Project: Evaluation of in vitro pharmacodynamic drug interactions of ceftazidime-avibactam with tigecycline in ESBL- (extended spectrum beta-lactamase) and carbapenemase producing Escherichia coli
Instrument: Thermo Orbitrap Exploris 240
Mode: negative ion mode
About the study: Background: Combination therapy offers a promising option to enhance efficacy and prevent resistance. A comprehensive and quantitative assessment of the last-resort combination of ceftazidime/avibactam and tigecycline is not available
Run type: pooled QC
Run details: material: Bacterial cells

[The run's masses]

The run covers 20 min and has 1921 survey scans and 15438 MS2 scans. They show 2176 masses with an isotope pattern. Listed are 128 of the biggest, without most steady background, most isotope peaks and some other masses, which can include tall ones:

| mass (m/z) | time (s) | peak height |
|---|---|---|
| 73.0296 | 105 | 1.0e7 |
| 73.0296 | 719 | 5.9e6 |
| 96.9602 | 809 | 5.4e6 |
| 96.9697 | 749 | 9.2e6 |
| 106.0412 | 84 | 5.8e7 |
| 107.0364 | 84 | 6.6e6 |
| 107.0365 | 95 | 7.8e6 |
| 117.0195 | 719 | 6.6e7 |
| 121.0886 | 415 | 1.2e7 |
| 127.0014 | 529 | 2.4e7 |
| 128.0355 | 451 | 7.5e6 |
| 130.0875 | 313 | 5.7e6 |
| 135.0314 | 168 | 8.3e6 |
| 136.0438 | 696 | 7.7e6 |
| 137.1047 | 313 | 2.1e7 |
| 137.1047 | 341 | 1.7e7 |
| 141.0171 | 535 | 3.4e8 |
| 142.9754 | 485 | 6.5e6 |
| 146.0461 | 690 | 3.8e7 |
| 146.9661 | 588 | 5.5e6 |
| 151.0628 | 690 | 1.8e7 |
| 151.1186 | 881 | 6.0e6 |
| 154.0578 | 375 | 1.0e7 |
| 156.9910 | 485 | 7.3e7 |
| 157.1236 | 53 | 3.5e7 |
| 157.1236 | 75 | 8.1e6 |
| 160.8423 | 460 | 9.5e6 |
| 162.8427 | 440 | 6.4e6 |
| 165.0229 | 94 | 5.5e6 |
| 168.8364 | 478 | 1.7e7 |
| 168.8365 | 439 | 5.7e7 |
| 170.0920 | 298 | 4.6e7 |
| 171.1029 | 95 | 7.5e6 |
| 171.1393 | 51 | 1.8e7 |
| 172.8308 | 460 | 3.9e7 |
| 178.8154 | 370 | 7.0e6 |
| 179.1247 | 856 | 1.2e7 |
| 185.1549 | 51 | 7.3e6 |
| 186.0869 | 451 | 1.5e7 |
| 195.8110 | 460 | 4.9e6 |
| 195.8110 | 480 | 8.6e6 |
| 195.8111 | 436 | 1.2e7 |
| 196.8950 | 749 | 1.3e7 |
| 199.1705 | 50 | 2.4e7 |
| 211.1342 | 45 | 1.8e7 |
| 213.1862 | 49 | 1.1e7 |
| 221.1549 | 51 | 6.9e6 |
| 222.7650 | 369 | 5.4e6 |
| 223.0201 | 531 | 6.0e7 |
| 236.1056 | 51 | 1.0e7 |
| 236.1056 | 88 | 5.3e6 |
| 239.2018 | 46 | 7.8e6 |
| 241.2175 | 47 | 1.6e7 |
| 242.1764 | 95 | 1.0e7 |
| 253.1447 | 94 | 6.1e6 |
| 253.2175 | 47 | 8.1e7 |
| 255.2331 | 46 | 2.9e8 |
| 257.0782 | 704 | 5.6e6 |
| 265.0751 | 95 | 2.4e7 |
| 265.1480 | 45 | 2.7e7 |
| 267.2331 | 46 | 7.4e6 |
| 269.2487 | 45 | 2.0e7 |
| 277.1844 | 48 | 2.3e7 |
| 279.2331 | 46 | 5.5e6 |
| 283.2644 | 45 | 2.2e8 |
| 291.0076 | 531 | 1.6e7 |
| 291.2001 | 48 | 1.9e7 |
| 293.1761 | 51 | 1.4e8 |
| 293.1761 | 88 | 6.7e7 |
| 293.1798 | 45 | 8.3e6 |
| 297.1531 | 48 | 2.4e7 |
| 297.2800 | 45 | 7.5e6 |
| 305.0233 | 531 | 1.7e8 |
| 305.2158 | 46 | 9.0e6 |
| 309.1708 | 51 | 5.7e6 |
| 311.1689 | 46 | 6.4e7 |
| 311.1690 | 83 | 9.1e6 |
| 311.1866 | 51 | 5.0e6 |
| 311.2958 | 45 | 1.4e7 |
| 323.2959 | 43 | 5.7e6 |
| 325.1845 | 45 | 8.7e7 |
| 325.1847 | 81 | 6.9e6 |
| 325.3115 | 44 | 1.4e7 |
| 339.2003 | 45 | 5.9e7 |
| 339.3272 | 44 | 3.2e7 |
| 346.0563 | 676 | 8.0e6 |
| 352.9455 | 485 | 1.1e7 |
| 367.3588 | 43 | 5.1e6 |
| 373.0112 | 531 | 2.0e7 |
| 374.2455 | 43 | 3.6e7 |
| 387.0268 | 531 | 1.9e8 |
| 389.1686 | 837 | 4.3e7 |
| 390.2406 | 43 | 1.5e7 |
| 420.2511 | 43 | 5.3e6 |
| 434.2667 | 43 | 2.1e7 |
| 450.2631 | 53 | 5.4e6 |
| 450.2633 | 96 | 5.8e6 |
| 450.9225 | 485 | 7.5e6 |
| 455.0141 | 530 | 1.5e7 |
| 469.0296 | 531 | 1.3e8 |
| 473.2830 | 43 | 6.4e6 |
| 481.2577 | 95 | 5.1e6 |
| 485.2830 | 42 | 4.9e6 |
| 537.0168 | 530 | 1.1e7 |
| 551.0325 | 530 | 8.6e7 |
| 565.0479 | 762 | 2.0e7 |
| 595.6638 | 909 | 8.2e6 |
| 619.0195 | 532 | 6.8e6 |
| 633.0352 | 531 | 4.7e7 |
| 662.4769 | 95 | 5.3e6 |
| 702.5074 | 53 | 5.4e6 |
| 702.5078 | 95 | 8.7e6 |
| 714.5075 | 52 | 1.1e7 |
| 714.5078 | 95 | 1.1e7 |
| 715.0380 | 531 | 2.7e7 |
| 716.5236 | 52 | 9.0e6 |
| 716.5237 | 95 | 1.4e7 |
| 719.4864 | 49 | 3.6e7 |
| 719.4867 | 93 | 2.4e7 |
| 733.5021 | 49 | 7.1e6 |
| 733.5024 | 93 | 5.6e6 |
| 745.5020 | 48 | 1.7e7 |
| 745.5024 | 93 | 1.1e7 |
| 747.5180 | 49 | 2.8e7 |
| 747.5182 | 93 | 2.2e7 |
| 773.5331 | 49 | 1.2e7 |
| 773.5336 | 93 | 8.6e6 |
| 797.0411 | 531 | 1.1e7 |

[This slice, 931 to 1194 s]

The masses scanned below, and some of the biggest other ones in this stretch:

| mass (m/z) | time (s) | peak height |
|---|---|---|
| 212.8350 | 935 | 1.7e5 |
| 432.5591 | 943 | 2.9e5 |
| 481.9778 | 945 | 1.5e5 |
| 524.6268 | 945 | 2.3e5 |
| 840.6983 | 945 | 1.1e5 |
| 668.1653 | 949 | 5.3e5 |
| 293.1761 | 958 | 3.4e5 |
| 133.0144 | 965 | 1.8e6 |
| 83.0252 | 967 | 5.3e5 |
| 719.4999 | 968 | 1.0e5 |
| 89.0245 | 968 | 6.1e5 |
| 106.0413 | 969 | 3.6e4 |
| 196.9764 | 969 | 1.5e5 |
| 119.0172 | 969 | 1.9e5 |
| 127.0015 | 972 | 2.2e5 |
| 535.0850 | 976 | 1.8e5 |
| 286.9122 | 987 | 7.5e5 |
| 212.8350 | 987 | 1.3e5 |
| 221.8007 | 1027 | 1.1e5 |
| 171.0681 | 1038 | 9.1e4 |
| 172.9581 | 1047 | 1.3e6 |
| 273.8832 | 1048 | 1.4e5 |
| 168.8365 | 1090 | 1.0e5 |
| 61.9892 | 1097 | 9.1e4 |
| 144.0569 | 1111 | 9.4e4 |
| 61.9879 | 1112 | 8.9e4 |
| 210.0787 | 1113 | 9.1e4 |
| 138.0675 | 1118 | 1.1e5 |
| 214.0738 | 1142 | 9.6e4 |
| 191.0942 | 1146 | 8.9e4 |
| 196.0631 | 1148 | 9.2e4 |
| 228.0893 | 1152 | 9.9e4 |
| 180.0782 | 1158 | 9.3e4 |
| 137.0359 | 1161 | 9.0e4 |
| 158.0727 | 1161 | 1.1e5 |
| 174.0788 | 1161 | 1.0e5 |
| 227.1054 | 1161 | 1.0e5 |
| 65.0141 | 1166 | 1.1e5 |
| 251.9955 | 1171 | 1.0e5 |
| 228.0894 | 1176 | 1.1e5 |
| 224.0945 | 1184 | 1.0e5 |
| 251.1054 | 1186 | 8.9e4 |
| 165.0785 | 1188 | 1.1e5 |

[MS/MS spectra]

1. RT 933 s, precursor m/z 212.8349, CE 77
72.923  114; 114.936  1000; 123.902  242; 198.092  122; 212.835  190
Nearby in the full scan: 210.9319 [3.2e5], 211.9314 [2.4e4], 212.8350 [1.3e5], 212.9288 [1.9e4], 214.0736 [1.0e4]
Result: Likely inorganic or metal-containing ion.

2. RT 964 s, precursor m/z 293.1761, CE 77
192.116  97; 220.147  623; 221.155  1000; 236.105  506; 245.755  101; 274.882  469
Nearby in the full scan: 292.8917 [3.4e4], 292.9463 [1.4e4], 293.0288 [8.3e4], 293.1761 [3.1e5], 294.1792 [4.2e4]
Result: Formula only (level 4): ion C17H25O4-; adduct uncertain.

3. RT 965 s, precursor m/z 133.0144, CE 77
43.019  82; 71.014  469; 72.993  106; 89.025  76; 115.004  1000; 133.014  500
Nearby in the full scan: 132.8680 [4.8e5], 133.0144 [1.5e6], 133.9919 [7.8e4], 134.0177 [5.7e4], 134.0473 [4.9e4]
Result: Malic acid, C4H6O5, [M-H]-, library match (level 2). SMILES O=C(O)CC(O)C(=O)O. Class: Hydroxy acids and derivatives.

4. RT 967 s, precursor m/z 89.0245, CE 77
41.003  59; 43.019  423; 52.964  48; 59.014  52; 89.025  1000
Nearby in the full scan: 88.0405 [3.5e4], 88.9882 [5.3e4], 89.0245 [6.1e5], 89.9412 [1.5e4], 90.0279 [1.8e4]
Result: Fragment formulas: 43.019 C2H3O-, 41.003 C2HO-. Composition C3H5O3-; not identified further.

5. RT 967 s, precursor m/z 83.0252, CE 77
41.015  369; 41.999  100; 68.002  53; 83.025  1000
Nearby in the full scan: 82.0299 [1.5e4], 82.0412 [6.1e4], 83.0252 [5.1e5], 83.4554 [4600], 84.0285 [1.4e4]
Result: Likely formula C3H4N2O ([M-H]-, ion C3H3N2O-).
Candidates for C3H4N2O [M-H]-, with the chance of each: N-cyanoacetamide, CC(=O)NC#N, p=0.37; something else, p=0.63

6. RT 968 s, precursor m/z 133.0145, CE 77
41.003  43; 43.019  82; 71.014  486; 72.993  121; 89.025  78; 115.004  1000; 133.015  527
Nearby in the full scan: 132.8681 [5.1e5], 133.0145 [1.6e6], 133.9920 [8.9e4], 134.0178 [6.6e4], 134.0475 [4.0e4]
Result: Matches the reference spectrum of Malic acid. Formula C4H6O5, ion [M-H]-, structure O=C(O)CC(O)C(=O)O. Belongs to Organic acids and derivatives > Hydroxy acids and derivatives.

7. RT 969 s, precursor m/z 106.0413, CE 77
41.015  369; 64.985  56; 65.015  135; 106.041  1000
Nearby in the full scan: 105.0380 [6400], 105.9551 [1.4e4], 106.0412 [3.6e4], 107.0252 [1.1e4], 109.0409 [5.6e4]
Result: Likely formula C5H5N3 ([M-H]-, ion C5H4N3-).

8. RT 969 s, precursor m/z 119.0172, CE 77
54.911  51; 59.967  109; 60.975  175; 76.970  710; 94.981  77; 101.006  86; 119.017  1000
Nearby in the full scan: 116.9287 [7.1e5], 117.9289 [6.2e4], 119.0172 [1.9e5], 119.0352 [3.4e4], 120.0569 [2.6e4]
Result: Tentative composition C4H7O2S-. Class: Sulfonyls.

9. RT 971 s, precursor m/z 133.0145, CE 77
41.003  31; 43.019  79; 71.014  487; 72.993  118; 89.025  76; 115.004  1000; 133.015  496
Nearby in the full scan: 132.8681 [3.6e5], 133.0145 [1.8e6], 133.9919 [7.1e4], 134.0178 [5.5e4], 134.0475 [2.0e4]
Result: Neutral formula C4H6O5 ([M-H]-); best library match Malic acid, SMILES C(O)(CC(=O)O)C(=O)O. (Organic acids and derivatives / Hydroxy acids and derivatives)

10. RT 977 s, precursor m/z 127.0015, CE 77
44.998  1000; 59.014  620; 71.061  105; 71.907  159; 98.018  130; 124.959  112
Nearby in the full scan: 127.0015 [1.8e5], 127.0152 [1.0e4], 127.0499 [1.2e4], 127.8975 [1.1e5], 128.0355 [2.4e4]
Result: Likely salt cluster ion: C3H4O4Na-.

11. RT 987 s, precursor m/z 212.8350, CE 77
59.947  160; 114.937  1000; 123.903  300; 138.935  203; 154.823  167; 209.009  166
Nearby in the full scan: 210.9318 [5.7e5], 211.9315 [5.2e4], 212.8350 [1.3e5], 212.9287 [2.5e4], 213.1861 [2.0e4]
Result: Likely inorganic or metal-containing ion.

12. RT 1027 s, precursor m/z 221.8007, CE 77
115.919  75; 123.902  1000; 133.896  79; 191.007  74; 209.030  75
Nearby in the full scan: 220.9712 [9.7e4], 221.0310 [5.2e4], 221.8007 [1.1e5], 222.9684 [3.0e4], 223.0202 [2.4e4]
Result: Likely inorganic or metal-containing ion.

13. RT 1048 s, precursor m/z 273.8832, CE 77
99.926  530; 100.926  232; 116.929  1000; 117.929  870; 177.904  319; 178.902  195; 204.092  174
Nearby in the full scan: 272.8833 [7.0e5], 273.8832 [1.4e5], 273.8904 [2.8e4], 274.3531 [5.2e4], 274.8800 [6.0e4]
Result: Likely inorganic or metal-containing ion.

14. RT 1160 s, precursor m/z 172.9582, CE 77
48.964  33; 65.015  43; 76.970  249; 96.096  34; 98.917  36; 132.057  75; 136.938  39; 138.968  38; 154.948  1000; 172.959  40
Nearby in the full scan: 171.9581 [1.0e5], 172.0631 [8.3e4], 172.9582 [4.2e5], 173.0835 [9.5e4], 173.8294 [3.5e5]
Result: Tentative composition C2H5O5S2-. A better scan would help confirm this.

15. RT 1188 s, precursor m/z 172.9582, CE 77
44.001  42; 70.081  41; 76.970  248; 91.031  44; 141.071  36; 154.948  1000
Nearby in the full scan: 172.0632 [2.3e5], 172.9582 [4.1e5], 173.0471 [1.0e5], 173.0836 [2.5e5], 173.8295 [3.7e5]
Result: Likely inorganic or metal-containing ion. A better scan would help confirm this. The spectrum may be mixed.

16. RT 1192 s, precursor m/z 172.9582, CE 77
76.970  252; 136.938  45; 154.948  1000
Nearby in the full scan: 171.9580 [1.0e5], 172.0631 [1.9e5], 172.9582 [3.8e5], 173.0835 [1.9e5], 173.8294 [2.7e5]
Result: Likely inorganic or metal-containing ion. A better scan would help confirm this.

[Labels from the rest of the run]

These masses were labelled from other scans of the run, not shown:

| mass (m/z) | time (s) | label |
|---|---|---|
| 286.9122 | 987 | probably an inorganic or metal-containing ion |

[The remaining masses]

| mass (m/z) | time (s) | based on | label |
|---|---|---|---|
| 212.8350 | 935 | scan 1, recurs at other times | probably an inorganic or metal-containing ion (perhaps background, or a peak's tail) |
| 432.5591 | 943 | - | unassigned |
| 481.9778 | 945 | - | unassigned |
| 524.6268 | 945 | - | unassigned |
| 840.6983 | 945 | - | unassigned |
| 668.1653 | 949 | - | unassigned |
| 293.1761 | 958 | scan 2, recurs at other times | C17H25O4- (perhaps background, or a peak's tail) |
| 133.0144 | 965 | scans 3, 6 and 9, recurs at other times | putatively Malic acid, C4H6O5 [M-H]- (perhaps background, or a peak's tail) |
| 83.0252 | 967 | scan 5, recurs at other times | probably C3H4N2O [M-H]- (perhaps background, or a peak's tail) |
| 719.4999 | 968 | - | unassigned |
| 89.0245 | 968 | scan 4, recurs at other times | C3H5O3- (perhaps background, or a peak's tail) |
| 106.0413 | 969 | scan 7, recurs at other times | probably C5H5N3 [M-H]- (perhaps background, or a peak's tail) |
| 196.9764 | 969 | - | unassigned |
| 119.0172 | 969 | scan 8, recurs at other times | tentatively C4H7O2S- (perhaps background, or a peak's tail) |
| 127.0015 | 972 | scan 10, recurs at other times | probably a salt cluster ion (perhaps background, or a peak's tail) |
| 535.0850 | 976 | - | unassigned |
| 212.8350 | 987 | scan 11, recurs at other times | probably an inorganic or metal-containing ion (perhaps background, or a peak's tail) |
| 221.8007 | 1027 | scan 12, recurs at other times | probably an inorganic or metal-containing ion (perhaps background, or a peak's tail) |
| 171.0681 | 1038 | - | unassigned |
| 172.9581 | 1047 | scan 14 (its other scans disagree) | tentatively C2H5O5S2- |
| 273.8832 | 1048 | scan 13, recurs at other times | probably an inorganic or metal-containing ion (perhaps background, or a peak's tail) |
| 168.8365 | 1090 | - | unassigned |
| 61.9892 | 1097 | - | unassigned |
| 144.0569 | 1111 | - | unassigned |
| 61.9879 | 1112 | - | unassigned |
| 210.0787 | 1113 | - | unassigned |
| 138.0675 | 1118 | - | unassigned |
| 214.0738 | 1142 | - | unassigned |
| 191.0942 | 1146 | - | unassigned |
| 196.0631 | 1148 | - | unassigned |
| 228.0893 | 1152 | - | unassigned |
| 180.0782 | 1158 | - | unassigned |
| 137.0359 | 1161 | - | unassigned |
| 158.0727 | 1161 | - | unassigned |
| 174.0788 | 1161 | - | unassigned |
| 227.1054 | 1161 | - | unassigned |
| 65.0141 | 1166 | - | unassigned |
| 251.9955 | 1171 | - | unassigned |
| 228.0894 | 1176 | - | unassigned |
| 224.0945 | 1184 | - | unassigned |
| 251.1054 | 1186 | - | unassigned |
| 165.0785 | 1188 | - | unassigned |